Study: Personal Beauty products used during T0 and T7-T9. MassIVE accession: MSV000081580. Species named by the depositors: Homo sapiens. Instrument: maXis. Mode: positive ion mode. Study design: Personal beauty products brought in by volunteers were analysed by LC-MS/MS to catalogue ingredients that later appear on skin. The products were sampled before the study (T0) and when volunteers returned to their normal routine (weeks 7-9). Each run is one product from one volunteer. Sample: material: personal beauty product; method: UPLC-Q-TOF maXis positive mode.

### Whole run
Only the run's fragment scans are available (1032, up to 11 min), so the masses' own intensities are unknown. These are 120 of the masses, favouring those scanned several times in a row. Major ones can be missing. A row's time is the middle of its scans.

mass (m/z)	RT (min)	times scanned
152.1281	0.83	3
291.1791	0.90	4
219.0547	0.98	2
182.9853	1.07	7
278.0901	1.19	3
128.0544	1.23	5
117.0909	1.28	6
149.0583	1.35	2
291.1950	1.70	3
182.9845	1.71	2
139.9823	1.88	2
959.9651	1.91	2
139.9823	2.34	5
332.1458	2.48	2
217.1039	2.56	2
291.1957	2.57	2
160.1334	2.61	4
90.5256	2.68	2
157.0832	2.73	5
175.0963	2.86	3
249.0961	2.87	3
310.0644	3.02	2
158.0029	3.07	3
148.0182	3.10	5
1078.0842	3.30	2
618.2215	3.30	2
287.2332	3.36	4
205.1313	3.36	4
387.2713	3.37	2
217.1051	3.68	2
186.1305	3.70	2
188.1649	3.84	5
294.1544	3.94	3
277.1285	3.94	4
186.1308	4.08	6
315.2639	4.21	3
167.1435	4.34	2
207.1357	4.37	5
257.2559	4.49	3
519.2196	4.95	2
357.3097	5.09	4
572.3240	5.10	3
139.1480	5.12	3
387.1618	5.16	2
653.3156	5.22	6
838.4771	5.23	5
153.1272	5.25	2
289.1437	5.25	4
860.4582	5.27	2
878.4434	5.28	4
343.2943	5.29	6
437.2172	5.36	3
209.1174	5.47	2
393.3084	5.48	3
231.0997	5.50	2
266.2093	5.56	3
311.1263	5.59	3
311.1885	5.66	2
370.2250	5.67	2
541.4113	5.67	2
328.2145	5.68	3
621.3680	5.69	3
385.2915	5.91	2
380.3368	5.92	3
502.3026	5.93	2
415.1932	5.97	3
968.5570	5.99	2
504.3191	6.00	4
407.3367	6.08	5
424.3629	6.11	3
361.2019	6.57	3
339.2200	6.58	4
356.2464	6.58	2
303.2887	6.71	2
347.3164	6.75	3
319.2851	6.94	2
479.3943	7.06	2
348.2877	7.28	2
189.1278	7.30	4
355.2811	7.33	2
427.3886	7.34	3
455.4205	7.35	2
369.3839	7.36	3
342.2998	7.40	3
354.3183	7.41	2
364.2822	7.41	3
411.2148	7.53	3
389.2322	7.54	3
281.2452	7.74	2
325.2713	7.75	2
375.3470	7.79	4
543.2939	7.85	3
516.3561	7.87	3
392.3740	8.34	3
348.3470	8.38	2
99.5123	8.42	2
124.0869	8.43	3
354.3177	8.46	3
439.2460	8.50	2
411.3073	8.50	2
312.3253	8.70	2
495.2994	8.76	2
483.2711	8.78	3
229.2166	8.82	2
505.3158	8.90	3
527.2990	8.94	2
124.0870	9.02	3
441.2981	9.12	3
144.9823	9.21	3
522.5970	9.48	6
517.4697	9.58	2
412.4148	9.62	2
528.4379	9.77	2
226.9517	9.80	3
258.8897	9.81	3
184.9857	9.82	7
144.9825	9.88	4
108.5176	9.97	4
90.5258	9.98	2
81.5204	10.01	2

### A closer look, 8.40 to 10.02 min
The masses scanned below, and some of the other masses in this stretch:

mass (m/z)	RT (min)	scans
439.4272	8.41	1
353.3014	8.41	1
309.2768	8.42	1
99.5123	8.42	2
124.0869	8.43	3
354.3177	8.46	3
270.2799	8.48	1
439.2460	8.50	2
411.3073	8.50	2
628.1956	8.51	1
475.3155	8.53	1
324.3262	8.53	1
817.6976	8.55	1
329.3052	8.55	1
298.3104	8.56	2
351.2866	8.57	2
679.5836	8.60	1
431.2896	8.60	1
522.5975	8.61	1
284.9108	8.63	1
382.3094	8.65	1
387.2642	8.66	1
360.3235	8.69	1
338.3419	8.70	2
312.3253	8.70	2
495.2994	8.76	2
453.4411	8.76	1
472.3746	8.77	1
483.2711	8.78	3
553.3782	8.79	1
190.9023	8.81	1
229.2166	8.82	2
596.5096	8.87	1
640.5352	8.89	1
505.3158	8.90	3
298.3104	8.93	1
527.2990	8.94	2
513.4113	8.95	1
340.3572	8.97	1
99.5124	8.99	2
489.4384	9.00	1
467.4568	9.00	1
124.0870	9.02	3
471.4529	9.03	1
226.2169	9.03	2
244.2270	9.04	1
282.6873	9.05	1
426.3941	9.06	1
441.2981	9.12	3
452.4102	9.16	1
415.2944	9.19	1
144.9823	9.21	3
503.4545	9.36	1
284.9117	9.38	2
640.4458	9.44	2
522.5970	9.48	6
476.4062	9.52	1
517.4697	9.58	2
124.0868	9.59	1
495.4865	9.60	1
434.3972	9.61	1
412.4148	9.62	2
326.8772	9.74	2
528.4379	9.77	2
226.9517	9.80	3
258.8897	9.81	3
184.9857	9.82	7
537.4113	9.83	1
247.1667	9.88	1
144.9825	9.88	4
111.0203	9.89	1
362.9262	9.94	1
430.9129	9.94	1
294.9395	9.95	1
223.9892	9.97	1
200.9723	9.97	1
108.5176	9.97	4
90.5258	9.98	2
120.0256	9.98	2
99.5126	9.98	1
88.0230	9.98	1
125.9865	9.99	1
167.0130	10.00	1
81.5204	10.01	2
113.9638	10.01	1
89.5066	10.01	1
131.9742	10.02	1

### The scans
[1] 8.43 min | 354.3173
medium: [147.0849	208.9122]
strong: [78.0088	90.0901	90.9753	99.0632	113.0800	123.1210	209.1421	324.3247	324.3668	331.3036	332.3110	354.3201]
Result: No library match. No formula scored well. Small ions: 90.0901 C4H12NO+.

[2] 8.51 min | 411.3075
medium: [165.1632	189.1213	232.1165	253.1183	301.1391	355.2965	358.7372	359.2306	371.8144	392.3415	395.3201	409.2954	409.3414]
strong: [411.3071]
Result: Ion formula probably C22H44NaO5+. This ion alone may not settle the call. Much of the strong signal is not assigned to this ion.

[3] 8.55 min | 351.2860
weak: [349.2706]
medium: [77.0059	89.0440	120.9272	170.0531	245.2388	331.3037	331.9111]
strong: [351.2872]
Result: The ion is C20H40NaO3+. This ion alone may not settle the call.

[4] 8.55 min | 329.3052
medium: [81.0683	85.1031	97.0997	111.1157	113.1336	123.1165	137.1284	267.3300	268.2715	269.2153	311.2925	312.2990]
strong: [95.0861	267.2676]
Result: The ion is C20H41O3+. (p = 0.97).
Candidates for C20H40O3 [M+H]+, with the chance of each: Glycol stearate, CCCCCCCCCCCCCCCCCC(=O)OCCO (23%); 2-hydroxybutyl hexadecanoate, CCCCCCCCCCCCCCCC(=O)OCC(O)CC (8%); 2-hydroxypropyl heptadecanoate, CCCCCCCCCCCCCCCCC(=O)OCC(C)O (5%); none of these (64%)
Peaks: m/z 95.0861 C7H11+; m/z 97.0997 C7H13+; m/z 111.1157 C8H15+; m/z 113.1336 C8H17+; m/z 123.1165 C9H15+; m/z 267.2676 C18H35O+ (loss of C2H6O2); m/z 311.2925 C20H39O2+ (loss of H2O)

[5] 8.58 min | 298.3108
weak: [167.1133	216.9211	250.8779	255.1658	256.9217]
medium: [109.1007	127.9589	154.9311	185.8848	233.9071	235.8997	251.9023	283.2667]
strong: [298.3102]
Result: Ion formula probably C19H40NO+. This scan alone may not settle the call.

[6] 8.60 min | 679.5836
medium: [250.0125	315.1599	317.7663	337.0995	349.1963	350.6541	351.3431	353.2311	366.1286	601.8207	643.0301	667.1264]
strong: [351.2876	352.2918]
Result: Ion formula probably C40H80NaO6+. This ion alone may not settle the call. Much of the strong signal is not assigned to this ion.

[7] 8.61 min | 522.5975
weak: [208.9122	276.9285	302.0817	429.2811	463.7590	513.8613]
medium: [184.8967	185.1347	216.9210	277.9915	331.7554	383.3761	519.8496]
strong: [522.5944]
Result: Ion formula probably C36H76N+.

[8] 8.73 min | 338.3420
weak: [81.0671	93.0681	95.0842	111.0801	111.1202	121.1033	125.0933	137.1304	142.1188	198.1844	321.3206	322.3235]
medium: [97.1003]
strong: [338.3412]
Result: A weak lead: FA 22:1 amide, C22H43NO, [M+H]+.

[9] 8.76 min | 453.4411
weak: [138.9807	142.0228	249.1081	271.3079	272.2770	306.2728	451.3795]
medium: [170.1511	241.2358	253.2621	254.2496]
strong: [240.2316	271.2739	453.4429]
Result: C28H57N2O2+; most likely C28H56N2O2 as [M+H]+. No structure assigned. (p = 0.92). Class: Fatty Acyls. This scan alone may not settle the call.
Candidates for C28H56N2O2 [M+H]+, with the chance of each: CCCCCCCCCCCC(=O)NCCCN(C)C(=O)CCCCCCCCCCC (in silico) (13%); none of these (87%)
Peaks: m/z 240.2316 C15H30NO+; m/z 253.2621 C16H33N2+; m/z 254.2496 C16H32NO+; m/z 271.2739 C16H35N2O+; m/z 453.4429 C28H57N2O2+ precursor

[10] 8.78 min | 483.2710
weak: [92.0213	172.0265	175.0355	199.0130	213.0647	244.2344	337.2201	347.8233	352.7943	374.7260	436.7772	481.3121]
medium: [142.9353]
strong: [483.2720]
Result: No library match. No formula scored well.

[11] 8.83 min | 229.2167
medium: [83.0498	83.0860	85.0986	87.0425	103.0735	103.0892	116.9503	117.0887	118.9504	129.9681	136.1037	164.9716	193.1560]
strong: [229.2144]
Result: The ion is C14H29O2+. This scan alone may not settle the call. Much of the strong signal is not assigned to this ion.

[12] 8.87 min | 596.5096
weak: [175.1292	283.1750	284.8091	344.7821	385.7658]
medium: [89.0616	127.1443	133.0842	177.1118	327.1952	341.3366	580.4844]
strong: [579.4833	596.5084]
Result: Ion formula probably C32H70NO8+.

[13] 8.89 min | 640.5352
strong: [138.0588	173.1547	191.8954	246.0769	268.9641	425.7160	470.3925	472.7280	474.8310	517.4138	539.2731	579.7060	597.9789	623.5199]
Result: Ion formula probably C34H74NO9+. This scan alone may not settle the call. Much of the strong signal is not assigned to this ion.

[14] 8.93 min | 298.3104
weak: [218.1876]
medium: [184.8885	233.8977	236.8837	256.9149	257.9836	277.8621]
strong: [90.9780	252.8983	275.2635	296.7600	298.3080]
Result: Ion formula probably C19H40NO+.

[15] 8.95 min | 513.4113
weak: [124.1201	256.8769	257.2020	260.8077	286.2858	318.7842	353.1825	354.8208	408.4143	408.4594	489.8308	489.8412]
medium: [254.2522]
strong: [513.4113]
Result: The ion is C28H58NaO6+. This ion alone may not settle the call.

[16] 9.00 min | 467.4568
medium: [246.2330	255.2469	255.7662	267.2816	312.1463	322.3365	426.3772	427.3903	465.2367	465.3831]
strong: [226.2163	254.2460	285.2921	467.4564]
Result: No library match. Tentative formulas, best first: C29H59N2O2+, score 0.13.

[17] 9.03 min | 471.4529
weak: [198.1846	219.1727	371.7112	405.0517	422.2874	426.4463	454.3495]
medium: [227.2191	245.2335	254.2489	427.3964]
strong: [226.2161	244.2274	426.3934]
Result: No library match. Tentative formulas, best first: C28H59N2O3+, score 0.43. Precursor loses C2H7N to 426.3934.

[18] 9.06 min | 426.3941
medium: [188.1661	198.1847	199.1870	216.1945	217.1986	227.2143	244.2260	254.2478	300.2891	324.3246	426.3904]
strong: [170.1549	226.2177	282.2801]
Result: Ion formula probably C26H52NO3+. (p = 0.81).
Peaks: m/z 170.1549 C10H20NO+; m/z 198.1847 C12H24NO+; m/z 216.1945 C12H26NO2+; m/z 226.2177 C14H28NO+; m/z 244.2260 C14H30NO2+; m/z 254.2478 C16H32NO+; m/z 282.2801 C18H36NO+; m/z 300.2891 C18H38NO2+; m/z 324.3246 C21H42NO+; m/z 426.3904 C26H52NO3+ precursor

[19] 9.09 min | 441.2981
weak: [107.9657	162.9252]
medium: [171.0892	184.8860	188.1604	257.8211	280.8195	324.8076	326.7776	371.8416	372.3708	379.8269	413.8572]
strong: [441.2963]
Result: Ion formula probably C26H42NaO4+. This ion alone may not settle the call. Much of the strong signal is not assigned to this ion.

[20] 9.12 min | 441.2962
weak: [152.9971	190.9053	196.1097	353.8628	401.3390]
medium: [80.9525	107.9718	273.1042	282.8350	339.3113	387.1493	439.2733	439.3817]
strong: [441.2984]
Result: Ion formula probably C26H42NaO4+. This ion alone may not settle the call.

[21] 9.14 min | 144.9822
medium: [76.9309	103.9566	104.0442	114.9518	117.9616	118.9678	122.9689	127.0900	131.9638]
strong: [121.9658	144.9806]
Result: Reads as inorganic or metal-containing ion. (p = 0.80)

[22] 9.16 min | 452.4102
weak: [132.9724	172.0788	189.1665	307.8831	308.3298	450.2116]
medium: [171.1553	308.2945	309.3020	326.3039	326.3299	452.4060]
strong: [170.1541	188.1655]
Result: A weak lead: Cer 28:2;O2, C28H53NO3, [M+H]+. (p = 0.57).
Peaks: m/z 170.1541 C10H20NO+; m/z 188.1655 C10H22NO2+; m/z 308.2945 C20H38NO+; m/z 308.3298 C21H42N+; m/z 326.3039 C20H40NO2+; m/z 452.4060 C28H54NO3+ precursor

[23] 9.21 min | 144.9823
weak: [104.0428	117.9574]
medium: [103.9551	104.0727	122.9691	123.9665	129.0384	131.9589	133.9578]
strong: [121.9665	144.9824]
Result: Reads as iron adduct ion (FeC3H7NO2+). This scan alone may not settle the call. (p = 0.93)

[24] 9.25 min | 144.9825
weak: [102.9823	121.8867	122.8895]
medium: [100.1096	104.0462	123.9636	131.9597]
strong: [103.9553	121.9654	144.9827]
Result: Reads as inorganic or metal-containing ion. (p = 0.80)

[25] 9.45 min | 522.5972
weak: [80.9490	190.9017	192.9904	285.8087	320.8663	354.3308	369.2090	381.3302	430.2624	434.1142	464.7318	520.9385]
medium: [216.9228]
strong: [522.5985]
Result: Ion formula probably C36H76N+.

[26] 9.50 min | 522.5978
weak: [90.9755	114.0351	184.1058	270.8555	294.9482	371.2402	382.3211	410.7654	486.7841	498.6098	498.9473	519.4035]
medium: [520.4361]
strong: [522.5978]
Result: Ion formula probably C36H76N+.

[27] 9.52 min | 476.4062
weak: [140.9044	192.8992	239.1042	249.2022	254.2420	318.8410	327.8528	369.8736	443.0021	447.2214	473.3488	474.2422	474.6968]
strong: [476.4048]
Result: Ion formula probably C28H55NNaO3+. This ion alone may not settle the call.

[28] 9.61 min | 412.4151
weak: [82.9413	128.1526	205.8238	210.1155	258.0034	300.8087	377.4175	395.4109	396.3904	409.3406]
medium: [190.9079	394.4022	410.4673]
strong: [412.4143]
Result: Ion formula probably C26H54NO2+.

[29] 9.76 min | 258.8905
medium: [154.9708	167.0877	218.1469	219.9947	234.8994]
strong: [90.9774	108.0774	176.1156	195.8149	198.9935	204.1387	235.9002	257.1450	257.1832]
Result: Reads as inorganic or metal-containing ion. This scan alone may not settle the call. (p = 0.77)

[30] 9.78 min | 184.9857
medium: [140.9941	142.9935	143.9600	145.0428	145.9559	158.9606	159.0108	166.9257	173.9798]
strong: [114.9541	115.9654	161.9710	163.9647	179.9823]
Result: Reads as inorganic or metal-containing ion. (p = 0.80)

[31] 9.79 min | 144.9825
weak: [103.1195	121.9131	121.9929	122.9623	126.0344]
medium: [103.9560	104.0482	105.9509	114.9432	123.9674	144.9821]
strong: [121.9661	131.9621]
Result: Reads as iron adduct ion (FeC3H7NO2+). (p = 0.95)

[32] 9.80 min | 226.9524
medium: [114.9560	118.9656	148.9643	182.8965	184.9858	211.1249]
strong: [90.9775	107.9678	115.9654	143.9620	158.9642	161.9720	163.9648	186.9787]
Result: Reads as salt cluster ion. This scan alone may not settle the call. (p = 0.78)

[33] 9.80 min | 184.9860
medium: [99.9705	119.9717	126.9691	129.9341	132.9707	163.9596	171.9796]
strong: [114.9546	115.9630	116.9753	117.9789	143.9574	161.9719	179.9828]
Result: Reads as inorganic or metal-containing ion. This scan alone may not settle the call. (p = 0.74)

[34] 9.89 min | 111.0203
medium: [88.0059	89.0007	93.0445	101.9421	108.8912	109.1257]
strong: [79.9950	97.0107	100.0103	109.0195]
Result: Ion formula probably C2H8O3P+. This scan alone may not settle the call. Much of the strong signal is not assigned to this ion.

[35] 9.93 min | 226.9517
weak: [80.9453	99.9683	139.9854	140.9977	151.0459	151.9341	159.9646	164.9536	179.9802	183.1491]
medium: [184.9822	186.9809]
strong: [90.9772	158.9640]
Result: Reads as salt cluster ion. (p = 0.80)

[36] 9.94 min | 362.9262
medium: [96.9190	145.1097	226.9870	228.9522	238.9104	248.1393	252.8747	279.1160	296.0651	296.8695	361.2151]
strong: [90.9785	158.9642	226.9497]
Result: Reads as salt cluster ion. This scan alone may not settle the call. (p = 0.78)

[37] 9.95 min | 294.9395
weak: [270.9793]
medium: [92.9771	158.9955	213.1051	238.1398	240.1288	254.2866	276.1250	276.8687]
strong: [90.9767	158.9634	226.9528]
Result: Reads as salt cluster ion. (p = 0.80)

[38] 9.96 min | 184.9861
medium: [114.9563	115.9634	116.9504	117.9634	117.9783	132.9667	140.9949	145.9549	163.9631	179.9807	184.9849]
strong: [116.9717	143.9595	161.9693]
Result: Reads as inorganic or metal-containing ion. (p = 0.80)

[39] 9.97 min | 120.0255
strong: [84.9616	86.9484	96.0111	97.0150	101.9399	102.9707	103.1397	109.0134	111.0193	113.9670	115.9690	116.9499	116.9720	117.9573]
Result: Reads as inorganic or metal-containing ion. This scan alone may not settle the call. (p = 0.78)

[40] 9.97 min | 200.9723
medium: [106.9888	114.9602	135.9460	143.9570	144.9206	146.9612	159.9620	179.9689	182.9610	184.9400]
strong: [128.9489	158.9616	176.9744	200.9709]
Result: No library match. No formula scored well. Precursor loses H2O to 182.9610, C2H2O to 158.9616.

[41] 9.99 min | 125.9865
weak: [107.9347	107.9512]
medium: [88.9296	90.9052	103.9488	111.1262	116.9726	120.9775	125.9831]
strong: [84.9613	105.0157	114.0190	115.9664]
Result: Reads as calcium adduct ion (CaC3H4NO2+). This scan alone may not settle the call. (p = 0.65)

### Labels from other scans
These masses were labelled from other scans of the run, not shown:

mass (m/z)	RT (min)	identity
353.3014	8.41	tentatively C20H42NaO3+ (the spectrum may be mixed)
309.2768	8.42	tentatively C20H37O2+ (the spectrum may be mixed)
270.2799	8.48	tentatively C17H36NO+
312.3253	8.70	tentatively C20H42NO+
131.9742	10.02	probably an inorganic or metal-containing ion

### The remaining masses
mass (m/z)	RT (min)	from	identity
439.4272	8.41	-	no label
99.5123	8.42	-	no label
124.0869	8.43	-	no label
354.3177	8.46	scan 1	no label
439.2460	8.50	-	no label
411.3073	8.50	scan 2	tentatively C22H44NaO5+ (the spectrum may be mixed)
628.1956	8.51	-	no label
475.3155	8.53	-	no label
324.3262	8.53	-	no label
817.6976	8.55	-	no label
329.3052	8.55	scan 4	C20H41O3+
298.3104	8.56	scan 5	tentatively C19H40NO+
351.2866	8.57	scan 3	probably C20H40NaO3+
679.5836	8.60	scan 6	tentatively C40H80NaO6+ (the spectrum may be mixed)
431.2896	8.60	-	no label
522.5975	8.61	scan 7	tentatively C36H76N+
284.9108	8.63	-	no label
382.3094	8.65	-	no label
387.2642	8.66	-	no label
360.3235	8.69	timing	probably [M+Na]+ of the molecule that gives 338.3419 (tentatively FA 22:1 amide), usually a lab contaminant
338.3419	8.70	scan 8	tentatively FA 22:1 amide, C22H43NO [M+H]+, usually a lab contaminant
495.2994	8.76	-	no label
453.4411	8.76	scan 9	probably C28H56N2O2 [M+H]+
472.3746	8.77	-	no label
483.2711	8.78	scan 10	no label
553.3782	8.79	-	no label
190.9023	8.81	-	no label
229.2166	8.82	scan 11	probably C14H29O2+ (the spectrum may be mixed)
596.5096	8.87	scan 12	tentatively C32H70NO8+
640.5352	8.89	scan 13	tentatively C34H74NO9+ (the spectrum may be mixed)
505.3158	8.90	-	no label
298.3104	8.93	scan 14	tentatively C19H40NO+
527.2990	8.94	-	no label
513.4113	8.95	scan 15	probably C28H58NaO6+
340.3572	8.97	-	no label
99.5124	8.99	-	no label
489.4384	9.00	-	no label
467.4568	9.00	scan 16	no label
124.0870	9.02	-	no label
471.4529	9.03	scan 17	no label
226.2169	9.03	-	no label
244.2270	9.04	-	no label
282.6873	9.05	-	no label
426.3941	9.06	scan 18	tentatively C26H52NO3+
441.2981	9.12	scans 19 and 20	tentatively C26H42NaO4+ (the spectrum may be mixed)
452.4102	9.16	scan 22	tentatively Cer 28:2;O2, C28H53NO3 [M+H]+
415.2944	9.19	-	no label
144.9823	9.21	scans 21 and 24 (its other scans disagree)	probably an inorganic or metal-containing ion
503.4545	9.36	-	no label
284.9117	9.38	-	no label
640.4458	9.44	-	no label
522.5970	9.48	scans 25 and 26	tentatively C36H76N+
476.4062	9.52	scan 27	tentatively C28H55NNaO3+
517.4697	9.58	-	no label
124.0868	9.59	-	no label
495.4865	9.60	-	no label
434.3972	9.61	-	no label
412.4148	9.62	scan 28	tentatively C26H54NO2+
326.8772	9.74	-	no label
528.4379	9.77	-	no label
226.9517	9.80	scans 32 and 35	probably a salt cluster ion
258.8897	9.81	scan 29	probably an inorganic or metal-containing ion
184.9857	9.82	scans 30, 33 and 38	probably an inorganic or metal-containing ion
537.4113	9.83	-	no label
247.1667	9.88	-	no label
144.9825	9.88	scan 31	probably an iron adduct ion
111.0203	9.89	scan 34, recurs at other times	tentatively C2H8O3P+ (the spectrum may be mixed) (perhaps background, or a peak's tail)
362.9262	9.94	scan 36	probably a salt cluster ion
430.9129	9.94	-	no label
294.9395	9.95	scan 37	probably a salt cluster ion
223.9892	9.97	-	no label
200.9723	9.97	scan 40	no label
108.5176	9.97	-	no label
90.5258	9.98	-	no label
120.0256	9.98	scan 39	probably an inorganic or metal-containing ion
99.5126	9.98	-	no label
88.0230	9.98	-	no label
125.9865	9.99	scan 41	probably a calcium adduct ion
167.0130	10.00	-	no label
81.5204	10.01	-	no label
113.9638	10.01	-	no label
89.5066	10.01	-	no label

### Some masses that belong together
- At 8.70 min, 2 masses probably come from one molecule, tentatively FA 22:1 amide (C22H43NO), usually a lab contaminant: 338.3419 [M+H]+ and 360.3235 [M+Na]+.